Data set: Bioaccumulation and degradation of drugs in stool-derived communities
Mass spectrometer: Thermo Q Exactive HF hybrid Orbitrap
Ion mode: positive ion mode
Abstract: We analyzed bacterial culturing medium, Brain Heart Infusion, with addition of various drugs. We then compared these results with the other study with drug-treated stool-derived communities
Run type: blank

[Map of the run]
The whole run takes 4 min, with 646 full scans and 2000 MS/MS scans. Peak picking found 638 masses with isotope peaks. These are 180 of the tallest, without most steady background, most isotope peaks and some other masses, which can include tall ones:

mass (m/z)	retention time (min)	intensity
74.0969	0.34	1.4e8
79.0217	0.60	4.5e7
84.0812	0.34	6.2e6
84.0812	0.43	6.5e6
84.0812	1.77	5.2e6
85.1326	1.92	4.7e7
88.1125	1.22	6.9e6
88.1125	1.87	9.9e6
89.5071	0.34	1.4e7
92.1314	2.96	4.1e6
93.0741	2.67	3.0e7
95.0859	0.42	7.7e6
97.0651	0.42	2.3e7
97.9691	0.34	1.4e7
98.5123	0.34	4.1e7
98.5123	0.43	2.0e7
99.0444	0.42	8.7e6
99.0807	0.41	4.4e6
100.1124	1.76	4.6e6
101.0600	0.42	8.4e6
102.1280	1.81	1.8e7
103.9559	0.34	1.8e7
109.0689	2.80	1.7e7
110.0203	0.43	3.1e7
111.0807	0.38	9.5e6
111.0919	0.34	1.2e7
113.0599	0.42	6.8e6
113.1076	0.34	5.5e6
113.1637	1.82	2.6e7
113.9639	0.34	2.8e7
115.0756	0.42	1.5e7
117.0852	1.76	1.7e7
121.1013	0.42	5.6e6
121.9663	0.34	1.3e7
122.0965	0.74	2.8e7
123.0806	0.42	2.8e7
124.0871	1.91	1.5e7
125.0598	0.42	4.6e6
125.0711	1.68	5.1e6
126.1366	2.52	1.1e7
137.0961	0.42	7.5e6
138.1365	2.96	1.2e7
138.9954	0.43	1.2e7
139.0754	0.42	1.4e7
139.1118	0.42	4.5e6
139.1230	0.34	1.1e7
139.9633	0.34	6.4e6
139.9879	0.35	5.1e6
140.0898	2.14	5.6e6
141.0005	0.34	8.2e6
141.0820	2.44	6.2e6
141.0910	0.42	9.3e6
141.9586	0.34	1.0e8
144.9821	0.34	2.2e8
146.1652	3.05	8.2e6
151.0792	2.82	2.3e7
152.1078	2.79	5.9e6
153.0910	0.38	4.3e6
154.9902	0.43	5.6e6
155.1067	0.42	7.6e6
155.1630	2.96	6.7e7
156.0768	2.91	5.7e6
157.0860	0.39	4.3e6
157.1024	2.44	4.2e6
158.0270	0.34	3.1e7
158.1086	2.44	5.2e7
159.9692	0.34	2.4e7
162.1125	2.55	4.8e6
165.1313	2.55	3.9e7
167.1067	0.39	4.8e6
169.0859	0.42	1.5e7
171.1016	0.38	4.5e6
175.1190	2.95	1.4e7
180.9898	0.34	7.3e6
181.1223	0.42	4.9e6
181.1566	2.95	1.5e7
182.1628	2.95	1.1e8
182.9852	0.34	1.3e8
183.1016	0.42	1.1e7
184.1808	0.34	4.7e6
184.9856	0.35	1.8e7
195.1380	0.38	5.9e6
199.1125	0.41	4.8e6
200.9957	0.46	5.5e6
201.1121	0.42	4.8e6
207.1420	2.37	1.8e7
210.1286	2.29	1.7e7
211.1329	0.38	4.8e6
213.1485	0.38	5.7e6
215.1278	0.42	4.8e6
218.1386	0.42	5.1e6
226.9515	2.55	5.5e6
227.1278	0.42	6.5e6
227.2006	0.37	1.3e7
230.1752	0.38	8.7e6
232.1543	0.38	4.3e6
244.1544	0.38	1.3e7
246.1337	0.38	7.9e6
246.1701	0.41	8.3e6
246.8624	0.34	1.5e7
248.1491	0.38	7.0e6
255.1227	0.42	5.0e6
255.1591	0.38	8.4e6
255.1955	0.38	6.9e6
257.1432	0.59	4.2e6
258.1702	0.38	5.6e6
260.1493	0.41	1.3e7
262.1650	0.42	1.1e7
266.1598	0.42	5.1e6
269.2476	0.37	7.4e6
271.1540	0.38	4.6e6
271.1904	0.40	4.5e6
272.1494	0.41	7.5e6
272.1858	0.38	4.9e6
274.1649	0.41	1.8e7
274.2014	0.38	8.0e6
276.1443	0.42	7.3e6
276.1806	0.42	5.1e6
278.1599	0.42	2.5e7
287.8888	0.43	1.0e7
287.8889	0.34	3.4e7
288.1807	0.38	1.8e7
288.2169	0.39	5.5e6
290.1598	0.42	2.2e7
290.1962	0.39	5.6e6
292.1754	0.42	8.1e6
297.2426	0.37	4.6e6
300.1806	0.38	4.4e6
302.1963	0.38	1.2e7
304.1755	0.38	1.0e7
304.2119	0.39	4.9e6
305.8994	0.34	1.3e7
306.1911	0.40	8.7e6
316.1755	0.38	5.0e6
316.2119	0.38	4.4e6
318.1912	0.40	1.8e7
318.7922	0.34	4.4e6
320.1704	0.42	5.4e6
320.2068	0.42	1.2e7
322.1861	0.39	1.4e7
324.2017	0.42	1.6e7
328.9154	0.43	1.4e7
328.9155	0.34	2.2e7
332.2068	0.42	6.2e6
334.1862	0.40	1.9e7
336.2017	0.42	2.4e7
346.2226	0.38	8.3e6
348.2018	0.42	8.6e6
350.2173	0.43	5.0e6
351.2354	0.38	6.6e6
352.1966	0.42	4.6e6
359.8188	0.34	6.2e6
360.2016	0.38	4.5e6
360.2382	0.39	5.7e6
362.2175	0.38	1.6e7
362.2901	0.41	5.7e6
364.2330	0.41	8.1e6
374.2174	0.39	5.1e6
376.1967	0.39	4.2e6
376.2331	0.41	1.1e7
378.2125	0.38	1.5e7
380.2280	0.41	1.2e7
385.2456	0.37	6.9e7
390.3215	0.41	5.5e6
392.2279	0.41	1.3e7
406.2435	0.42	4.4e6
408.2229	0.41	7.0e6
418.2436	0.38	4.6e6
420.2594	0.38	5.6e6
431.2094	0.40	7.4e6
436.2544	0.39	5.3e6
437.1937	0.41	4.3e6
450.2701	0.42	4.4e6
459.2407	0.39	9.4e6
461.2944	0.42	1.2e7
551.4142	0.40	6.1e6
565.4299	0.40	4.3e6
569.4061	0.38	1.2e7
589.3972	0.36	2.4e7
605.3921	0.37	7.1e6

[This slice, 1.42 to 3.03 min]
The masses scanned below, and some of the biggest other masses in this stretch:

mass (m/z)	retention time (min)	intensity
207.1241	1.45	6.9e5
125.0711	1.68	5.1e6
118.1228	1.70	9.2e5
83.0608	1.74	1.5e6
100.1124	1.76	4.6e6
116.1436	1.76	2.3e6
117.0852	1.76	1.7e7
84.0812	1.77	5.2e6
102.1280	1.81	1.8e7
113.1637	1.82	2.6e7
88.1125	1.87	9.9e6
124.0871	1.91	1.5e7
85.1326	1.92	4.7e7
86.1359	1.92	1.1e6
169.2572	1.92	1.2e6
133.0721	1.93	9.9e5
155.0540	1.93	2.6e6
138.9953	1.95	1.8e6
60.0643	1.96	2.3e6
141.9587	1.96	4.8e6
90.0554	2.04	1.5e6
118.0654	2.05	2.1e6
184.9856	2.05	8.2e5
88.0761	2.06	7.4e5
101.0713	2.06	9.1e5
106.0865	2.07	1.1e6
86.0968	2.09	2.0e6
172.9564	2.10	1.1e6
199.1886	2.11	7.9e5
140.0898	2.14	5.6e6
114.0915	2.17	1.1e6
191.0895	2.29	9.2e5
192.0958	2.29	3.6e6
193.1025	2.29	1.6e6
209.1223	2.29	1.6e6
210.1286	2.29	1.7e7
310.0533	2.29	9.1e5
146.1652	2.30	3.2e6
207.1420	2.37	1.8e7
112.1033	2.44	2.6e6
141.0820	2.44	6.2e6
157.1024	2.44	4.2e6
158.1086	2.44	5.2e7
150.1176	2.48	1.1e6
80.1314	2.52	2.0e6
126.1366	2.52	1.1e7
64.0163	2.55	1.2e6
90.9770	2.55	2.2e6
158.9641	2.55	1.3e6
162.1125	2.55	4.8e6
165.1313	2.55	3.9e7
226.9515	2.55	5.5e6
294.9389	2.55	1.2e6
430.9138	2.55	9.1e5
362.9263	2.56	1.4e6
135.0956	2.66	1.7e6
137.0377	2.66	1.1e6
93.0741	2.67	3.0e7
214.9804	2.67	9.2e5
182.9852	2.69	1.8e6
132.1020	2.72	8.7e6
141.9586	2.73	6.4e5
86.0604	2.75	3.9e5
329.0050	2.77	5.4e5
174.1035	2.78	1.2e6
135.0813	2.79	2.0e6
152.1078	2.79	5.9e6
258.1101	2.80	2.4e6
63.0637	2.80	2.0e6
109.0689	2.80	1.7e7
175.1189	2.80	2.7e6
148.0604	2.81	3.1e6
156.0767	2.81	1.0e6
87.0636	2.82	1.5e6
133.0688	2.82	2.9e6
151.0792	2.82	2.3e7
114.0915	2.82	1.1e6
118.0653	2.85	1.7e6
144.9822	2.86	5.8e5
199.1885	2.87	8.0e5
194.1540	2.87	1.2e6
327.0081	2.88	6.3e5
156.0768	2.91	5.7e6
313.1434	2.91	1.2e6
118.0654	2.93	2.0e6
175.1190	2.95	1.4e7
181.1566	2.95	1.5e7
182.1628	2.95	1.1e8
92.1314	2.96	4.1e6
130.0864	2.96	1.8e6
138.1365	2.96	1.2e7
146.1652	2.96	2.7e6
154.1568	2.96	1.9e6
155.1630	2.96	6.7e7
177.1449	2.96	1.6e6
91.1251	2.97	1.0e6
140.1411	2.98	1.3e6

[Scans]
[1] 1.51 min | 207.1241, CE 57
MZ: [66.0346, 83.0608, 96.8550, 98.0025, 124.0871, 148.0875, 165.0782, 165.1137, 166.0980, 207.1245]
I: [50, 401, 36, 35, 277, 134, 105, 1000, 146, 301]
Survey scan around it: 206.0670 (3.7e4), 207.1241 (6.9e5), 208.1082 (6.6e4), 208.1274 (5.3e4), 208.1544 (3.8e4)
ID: Assigned product ions: 166.0980 C8H12N3O+, 165.1137 C8H13N4+, 124.0871 C6H10N3+, 83.0608 C4H7N2+. Ion C10H15N4O+, likely [M+H]+ of C10H14N4O; structure open. Estimated probability 0.80.

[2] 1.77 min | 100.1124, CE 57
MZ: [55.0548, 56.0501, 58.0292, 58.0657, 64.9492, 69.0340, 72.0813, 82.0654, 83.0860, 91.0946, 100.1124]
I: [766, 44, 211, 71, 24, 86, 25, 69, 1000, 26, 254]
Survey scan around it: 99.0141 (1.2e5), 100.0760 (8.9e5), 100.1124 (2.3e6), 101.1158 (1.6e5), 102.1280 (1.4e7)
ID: Ion formula C6H14N+; adduct and structure open. Estimated probability 1.00. Class: Organonitrogen compounds.

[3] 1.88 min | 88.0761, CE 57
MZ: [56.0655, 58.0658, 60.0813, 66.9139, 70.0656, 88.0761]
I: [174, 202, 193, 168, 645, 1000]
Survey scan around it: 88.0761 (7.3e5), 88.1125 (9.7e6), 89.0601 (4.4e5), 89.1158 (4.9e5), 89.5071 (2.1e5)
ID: Assigned ions: 70.0656 C4H8N+, 60.0813 C3H10N+, 58.0658 C3H8N+. Ion formula C4H10NO+; adduct and structure open. Estimated probability 0.92.
Possible structures for C4H9NO [M+H]+ (probability):
- Morpholine, C1COCCN1 0.34
- 2-(1-Aziridinyl)ethanol, OCCN1CC1 0.05
- something else 0.61

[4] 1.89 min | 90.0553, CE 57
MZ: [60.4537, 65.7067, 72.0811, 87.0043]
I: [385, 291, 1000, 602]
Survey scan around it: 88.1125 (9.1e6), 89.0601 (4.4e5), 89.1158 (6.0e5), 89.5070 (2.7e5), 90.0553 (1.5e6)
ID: Ion formula C3H8NO2+; adduct and structure open. Some main peaks are unassigned, so the spectrum may be mixed.

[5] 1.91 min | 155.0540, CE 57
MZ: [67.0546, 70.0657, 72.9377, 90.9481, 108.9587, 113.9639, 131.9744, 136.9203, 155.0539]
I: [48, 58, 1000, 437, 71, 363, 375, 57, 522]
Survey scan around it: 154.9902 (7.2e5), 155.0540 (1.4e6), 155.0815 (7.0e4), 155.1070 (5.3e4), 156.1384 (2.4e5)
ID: Likely inorganic or metal-containing ion. Estimated probability 0.80.

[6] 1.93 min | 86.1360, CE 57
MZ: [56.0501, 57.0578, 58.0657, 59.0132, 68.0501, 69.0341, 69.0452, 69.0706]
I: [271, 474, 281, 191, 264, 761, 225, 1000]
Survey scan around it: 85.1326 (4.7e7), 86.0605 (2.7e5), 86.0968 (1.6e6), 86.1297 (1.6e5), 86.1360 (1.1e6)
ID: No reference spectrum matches. No formula scored well. The spectrum may be mixed.

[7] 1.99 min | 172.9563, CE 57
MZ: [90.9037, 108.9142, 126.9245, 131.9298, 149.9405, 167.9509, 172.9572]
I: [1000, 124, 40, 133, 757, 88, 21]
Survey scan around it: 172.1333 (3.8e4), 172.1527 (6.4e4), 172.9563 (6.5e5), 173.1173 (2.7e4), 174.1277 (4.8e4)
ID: Likely inorganic or metal-containing ion. Estimated probability 0.80.

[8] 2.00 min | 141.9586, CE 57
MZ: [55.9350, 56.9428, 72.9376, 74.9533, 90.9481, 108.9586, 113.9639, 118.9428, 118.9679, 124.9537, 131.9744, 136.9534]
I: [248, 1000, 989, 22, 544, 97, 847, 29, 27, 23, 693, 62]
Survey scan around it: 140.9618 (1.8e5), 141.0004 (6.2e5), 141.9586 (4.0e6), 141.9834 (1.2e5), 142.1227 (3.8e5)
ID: Likely inorganic or metal-containing ion. Estimated probability 0.80.

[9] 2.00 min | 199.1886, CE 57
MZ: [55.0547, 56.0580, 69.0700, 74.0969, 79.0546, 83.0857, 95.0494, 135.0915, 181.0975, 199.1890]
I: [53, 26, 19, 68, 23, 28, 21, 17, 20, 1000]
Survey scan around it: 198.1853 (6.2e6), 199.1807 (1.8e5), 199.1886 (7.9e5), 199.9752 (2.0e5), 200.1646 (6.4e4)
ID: Tentatively Azacyclotridecan-2-one, O=C1CCCCCCCCCCCN1 (C12H23NO, [M+H]+). What was isolated is the M+1 isotope of that ion. Estimated probability 0.53.

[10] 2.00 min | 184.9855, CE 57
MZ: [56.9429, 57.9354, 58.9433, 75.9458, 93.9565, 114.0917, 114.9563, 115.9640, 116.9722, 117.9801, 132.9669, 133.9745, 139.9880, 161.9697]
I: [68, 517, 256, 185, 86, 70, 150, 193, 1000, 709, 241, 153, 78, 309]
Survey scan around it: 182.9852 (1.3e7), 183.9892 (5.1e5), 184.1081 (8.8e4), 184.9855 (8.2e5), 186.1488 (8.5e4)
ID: Likely inorganic or metal-containing ion. Estimated probability 0.80.

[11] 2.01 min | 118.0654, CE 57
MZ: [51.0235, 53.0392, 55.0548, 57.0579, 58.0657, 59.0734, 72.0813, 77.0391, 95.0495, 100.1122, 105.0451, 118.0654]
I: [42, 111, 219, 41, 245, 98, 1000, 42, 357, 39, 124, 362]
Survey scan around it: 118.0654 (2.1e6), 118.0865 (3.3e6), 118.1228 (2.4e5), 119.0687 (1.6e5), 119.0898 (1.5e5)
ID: Ion formula C8H8N+; adduct and structure open. Some main peaks are unassigned, so the spectrum may be mixed. The spectrum may be mixed.

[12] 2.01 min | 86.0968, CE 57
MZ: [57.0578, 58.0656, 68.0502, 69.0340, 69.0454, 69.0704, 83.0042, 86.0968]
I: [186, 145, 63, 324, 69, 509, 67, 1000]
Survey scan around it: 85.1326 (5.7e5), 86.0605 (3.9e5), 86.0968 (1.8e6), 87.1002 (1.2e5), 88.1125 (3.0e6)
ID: Ion C5H12N+, likely [M+H]+ of C5H11N; structure open. Estimated probability 0.78.
Possible structures for C5H11N [M+H]+ (probability):
- pentan-2-imine, CCCC(C)=N 0.15
- Piperidine, C1CCNCC1 0.10
- something else 0.75

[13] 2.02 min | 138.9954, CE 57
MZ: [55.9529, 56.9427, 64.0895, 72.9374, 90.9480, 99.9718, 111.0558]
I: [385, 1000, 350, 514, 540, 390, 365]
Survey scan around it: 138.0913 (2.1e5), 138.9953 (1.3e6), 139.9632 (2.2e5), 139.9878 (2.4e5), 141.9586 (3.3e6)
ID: Likely inorganic or metal-containing ion. Estimated probability 0.80.

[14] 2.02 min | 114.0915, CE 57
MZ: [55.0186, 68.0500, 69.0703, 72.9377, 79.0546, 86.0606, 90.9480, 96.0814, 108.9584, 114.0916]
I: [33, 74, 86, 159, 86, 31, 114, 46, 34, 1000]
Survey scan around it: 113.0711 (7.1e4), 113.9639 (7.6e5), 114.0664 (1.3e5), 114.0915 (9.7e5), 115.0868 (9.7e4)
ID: Assigned ions: 79.0546 C6H7+, 69.0703 C5H9+, 68.0500 C4H6N+. Ion C6H12NO+, likely [M+H]+ of C6H11NO; structure open. Estimated probability 0.73.
Possible structures for C6H11NO [M+H]+ (probability):
- Caprolactam, OC1=NCCCCC1 0.29
- cyclopentanecarboxamide, NC(=O)C1CCCC1 0.03
- 2-hydroxyhexanenitrile, CCCCC(O)C#N 0.03
- something else 0.65

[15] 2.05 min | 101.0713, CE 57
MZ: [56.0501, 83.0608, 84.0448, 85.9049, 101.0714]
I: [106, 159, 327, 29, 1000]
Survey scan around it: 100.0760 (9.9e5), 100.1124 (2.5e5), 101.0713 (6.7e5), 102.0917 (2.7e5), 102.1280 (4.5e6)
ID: Fragment formulas: 84.0448 C4H6NO+, 83.0608 C4H7N2+, 56.0501 C3H6N+. Ion formula C4H9N2O+; adduct and structure open. Estimated probability 1.00.

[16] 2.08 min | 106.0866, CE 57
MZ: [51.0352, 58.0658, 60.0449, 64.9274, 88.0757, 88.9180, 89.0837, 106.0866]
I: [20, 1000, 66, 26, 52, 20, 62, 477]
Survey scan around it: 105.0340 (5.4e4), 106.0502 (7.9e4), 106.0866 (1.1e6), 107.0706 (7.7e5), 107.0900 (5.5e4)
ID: Ion C4H12NO2+, likely [M+H]+ of C4H11NO2; structure open. Estimated probability 0.92.
Possible structures for C4H11NO2 [M+H]+ (probability):
- 2-hydroxy-N,N-dimethylethanamine oxide, C[N+](C)([O-])CCO 0.49
- something else 0.51

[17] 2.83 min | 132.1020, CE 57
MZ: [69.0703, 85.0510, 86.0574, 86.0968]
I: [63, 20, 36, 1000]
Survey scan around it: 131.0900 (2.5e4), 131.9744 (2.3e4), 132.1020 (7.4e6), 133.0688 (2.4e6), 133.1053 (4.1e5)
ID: Tentatively Isoleucine, CCC(C)C(N)C(=O)O or a related isomer (C6H13NO2, [M+H]+). Estimated probability 0.53. Class: Carboxylic acids and derivatives.

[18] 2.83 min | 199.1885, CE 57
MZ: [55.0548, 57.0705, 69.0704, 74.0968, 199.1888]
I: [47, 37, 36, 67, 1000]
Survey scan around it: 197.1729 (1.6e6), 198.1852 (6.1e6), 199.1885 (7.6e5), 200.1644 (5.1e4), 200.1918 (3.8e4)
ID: Best ion formula, uncertain: C12H24NO+. What was isolated is the M+1 isotope of that ion. Estimated probability 0.70.

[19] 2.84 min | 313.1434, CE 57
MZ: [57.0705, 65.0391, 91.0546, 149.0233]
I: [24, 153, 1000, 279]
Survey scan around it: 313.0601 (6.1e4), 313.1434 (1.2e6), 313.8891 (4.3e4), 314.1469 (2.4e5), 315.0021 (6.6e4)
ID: Assigned ions: 149.0233 C8H5O3+, 91.0546 C7H7+, 65.0391 C5H5+. [M+H]+ of C19H20O4; probably Benzyl butyl phthalate, CCCCOC(=O)c1ccccc1C(=O)OCc1ccccc1 or a near isomer. Estimated probability 0.85. Class: Benzene and substituted derivatives.

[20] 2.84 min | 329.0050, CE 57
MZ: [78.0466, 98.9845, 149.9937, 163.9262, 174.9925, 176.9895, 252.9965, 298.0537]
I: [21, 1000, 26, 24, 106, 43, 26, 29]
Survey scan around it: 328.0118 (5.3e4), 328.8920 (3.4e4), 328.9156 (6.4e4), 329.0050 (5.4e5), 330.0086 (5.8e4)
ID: Best ion formula, uncertain: C9H19Cl3O4P+. What was isolated is the M+2 isotope of that ion. Estimated probability 0.78.

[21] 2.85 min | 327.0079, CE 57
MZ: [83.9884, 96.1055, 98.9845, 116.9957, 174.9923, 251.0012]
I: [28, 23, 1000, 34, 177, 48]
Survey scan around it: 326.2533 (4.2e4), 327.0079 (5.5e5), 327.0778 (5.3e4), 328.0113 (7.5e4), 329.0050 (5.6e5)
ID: Best ion formula, uncertain: C9H19Cl3O4P+. Estimated probability 0.88. Class: Organic phosphoric acids and derivatives.

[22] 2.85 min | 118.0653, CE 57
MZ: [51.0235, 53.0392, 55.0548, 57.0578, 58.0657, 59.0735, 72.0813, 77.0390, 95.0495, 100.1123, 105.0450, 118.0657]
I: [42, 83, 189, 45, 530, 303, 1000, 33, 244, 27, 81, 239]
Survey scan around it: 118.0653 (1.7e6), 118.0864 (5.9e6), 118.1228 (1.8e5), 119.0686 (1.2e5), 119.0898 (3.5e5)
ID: Ion formula C8H8N+; adduct and structure open. The spectrum may be mixed.

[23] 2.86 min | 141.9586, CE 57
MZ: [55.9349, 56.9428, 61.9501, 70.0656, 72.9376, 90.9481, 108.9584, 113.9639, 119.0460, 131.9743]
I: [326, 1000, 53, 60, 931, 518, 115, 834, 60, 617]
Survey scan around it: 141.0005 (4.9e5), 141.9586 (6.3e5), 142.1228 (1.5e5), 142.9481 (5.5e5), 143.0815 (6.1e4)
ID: Likely inorganic or metal-containing ion. Estimated probability 0.80.

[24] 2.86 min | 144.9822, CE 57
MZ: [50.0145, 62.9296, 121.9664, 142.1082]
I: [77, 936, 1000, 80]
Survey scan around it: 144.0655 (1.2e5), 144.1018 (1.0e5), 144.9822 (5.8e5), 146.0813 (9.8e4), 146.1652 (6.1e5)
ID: Likely inorganic or metal-containing ion. Estimated probability 0.65.

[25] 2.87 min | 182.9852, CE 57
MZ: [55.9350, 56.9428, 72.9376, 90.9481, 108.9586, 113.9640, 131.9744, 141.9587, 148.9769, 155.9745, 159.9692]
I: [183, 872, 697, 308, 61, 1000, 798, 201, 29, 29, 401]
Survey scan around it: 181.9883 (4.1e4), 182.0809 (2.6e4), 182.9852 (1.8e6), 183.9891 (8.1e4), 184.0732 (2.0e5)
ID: Likely inorganic or metal-containing ion. Estimated probability 0.80.

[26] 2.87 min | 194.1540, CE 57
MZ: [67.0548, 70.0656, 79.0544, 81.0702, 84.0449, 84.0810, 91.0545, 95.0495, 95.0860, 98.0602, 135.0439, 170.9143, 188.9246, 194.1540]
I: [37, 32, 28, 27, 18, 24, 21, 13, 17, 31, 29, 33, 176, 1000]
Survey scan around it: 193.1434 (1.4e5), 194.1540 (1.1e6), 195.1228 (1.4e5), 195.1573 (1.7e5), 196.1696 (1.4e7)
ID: Ion formula C12H20NO+; adduct and structure open.

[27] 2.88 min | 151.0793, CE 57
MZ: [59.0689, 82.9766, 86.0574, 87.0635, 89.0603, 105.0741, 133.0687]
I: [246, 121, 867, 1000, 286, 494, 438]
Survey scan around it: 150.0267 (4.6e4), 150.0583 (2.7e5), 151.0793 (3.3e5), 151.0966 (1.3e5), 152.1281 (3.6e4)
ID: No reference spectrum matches. No formula scored well. Losses from the precursor: H2O to 133.0687, CH2O2 to 105.0741, CH2O2 + H2O to 87.0635. Fragments with one fitting formula: 89.0603 C4H9O2+.

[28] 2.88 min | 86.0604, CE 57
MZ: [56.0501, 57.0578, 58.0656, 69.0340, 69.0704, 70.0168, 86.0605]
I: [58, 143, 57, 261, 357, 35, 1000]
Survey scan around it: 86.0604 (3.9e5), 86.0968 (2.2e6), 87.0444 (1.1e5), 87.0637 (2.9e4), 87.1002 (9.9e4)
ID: Fragment formulas: 69.0340 C4H5O+, 58.0656 C3H8N+, 56.0501 C3H6N+. Ion C4H8NO+, likely [M+H]+ of C4H7NO; structure open. Estimated probability 0.94. The spectrum may be mixed.
Possible structures (probability):
- 2-Pyrrolidinone, OC1=NCCC1 as [M+H]+ 0.12
- gamma-Aminobutyric acid, NCCCC(=O)O as [M+H-H2O]+ 0.04
- something else 0.84

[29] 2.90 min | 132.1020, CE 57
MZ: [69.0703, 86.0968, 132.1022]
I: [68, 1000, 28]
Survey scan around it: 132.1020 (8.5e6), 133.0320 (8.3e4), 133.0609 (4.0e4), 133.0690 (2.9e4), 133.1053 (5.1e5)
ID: Ion C6H14NO2+, likely [M+H]+ of C6H13NO2; structure open. Estimated probability 0.78. Class: Carboxylic acids and derivatives.
Possible structures for C6H13NO2 [M+H]+ (probability):
- Leucine, CC(C)CC(N)C(=O)O 0.35
- Isoleucine, CCC(C)C(N)C(=O)O 0.07
- something else 0.58

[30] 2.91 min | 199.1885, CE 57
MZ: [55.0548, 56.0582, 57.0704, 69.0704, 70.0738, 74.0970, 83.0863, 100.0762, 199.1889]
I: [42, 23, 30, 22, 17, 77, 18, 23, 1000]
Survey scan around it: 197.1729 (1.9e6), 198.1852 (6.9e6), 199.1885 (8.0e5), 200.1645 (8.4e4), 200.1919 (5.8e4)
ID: Tentatively Azacyclotridecan-2-one, O=C1CCCCCCCCCCCN1 (C12H23NO, [M+H]+). What was isolated is the M+1 isotope of that ion. Estimated probability 0.51.

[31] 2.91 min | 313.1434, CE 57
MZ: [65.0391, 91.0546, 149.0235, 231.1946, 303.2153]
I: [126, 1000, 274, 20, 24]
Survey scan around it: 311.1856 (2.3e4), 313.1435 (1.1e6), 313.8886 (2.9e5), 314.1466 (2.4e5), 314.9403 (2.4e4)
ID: Fragments: 149.0235 C8H5O3+, 91.0546 C7H7+, 65.0391 C5H5+. [M+H]+ of C19H20O4; probably Benzyl butyl phthalate, CCCCOC(=O)c1ccccc1C(=O)OCc1ccccc1 or a near isomer. Estimated probability 0.85. Class: Benzene and substituted derivatives.

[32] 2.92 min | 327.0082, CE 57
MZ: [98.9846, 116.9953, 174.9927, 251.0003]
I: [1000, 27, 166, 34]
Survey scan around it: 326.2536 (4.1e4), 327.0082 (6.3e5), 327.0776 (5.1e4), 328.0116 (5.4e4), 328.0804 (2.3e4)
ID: Best ion formula, uncertain: C9H19Cl3O4P+. Estimated probability 0.80.
Possible structures for C9H18Cl3O4P [M+H]+ (probability):
- Tris(2-chloropropyl) phosphate, CC(Cl)COP(=O)(OCC(C)Cl)OCC(C)Cl 0.39
- Tris(1-chloro-2-propyl)phosphate, CC(CCl)OP(=O)(OC(C)CCl)OC(C)CCl 0.17
- bis(1-chloropropan-2-yl) 2-chloropropyl phosphate, CC(Cl)COP(=O)(OC(C)CCl)OC(C)CCl 0.06
- 1-chloropropan-2-yl bis(2-chloropropyl) phosphate, CC(Cl)COP(=O)(OCC(C)Cl)OC(C)CCl 0.04
- Tris(3-chloropropyl) phosphate, O=P(OCCCCl)(OCCCCl)OCCCCl 0.04
- something else 0.30

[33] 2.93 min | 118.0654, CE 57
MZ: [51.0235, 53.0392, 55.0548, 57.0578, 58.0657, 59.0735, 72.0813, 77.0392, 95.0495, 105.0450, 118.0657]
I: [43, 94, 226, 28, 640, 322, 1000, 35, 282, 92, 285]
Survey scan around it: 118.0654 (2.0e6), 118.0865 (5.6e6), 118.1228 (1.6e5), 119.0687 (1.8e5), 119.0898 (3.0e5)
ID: Ion formula C8H8N+; adduct and structure open. The spectrum may be mixed.

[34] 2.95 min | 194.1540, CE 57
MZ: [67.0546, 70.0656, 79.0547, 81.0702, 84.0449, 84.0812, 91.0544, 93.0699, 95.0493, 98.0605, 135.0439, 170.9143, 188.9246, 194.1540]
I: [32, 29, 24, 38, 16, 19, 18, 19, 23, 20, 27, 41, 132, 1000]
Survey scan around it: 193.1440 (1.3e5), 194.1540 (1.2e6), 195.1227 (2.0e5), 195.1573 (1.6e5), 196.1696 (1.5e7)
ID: Ion formula C12H20NO+; adduct and structure open. Estimated probability 0.99.

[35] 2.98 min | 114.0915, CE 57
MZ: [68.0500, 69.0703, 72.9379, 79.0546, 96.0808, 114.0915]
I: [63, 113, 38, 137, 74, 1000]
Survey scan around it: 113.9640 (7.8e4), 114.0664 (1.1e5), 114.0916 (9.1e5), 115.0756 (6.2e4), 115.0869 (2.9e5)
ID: Ion C6H12NO+, likely [M+H]+ of C6H11NO; structure open. Estimated probability 1.00.
Possible structures (probability):
- Aminocaproic acid, NCCCCCC(=O)O as [M+H-H2O]+ 0.16
- Caprolactam, OC1=NCCCCC1 as [M+H]+ 0.08
- something else 0.76

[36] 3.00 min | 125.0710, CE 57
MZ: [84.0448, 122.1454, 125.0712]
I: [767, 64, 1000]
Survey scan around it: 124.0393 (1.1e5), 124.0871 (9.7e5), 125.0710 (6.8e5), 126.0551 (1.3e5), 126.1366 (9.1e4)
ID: Ion formula C6H9N2O+; adduct and structure open. Estimated probability 0.98. Class: Diazines. A better scan would help confirm this.

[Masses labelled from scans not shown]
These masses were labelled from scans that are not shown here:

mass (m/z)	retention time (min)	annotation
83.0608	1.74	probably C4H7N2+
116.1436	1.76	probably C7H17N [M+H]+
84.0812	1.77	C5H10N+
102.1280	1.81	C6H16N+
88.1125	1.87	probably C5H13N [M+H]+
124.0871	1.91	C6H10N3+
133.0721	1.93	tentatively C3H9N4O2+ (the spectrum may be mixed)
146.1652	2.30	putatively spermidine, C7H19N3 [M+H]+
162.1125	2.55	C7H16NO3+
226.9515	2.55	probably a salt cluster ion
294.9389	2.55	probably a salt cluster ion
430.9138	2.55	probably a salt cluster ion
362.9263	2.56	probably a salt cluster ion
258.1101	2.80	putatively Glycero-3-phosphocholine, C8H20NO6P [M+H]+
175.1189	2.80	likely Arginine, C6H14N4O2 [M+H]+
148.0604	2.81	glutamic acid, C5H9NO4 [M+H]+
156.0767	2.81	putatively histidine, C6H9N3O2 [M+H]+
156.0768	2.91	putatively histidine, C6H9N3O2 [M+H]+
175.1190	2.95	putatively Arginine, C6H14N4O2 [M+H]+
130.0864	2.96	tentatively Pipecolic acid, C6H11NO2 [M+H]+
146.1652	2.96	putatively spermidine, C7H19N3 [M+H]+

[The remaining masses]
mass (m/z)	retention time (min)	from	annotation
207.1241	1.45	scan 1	probably C10H14N4O [M+H]+
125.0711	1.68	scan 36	probably C6H9N2O+
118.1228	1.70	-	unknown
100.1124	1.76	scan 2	C6H14N+
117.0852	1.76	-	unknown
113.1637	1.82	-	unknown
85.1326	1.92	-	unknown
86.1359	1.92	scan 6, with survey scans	probably an isotope peak of 85.1326
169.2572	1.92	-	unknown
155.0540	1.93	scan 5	probably an inorganic or metal-containing ion
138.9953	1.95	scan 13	probably an inorganic or metal-containing ion
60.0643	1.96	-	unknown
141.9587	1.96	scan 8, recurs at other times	probably an inorganic or metal-containing ion (perhaps background, or a peak's tail)
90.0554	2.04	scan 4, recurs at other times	probably C3H8NO2+ (the spectrum may be mixed) (perhaps background, or a peak's tail)
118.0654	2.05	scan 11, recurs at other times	probably C8H8N+ (the spectrum may be mixed) (perhaps background, or a peak's tail)
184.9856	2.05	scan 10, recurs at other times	probably an inorganic or metal-containing ion (perhaps background, or a peak's tail)
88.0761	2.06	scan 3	C4H10NO+
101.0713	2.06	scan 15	C4H9N2O+
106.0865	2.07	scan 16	probably C4H11NO2 [M+H]+
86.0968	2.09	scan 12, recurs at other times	probably C5H11N [M+H]+ (perhaps background, or a peak's tail)
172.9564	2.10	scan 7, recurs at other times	probably an inorganic or metal-containing ion (perhaps background, or a peak's tail)
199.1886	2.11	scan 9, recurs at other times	perhaps an isotope peak of C12H24NO+ (perhaps background, or a peak's tail)
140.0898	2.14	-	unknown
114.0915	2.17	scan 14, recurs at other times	probably C6H11NO [M+H]+ (perhaps background, or a peak's tail)
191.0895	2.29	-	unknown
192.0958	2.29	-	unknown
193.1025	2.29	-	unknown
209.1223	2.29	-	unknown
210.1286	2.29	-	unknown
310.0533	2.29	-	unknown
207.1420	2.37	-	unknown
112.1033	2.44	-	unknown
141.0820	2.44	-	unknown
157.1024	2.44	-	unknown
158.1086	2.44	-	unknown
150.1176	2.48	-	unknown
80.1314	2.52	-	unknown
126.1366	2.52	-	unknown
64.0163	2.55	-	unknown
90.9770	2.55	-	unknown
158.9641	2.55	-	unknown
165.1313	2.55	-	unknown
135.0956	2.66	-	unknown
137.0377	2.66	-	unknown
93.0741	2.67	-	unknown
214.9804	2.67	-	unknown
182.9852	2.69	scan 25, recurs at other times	probably an inorganic or metal-containing ion (perhaps background, or a peak's tail)
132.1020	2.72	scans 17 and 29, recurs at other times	tentatively Isoleucine or an isomer, C6H13NO2 [M+H]+ (perhaps background, or a peak's tail)
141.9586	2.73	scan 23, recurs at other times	probably an inorganic or metal-containing ion (perhaps background, or a peak's tail)
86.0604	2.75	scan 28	probably C4H7NO [M+H]+ (the spectrum may be mixed)
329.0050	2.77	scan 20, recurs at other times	perhaps an isotope peak of C9H19Cl3O4P+ (perhaps background, or a peak's tail)
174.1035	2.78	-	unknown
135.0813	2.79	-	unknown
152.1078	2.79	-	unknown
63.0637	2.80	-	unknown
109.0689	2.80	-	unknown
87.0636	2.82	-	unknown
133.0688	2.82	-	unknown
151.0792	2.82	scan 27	unknown
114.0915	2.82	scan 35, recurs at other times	probably C6H11NO [M+H]+ (perhaps background, or a peak's tail)
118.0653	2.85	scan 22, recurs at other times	probably C8H8N+ (the spectrum may be mixed) (perhaps background, or a peak's tail)
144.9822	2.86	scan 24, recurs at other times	probably an inorganic or metal-containing ion (perhaps background, or a peak's tail)
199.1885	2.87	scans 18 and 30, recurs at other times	perhaps an isotope peak of C12H24NO+ (perhaps background, or a peak's tail)
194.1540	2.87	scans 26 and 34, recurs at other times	probably C12H20NO+ (perhaps background, or a peak's tail)
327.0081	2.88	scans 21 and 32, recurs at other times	tentatively C9H19Cl3O4P+ (perhaps background, or a peak's tail)
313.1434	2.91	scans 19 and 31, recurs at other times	likely Benzyl butyl phthalate or an isomer, C19H20O4 [M+H]+, usually a lab contaminant (perhaps background, or a peak's tail)
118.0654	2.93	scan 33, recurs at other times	probably C8H8N+ (the spectrum may be mixed) (perhaps background, or a peak's tail)
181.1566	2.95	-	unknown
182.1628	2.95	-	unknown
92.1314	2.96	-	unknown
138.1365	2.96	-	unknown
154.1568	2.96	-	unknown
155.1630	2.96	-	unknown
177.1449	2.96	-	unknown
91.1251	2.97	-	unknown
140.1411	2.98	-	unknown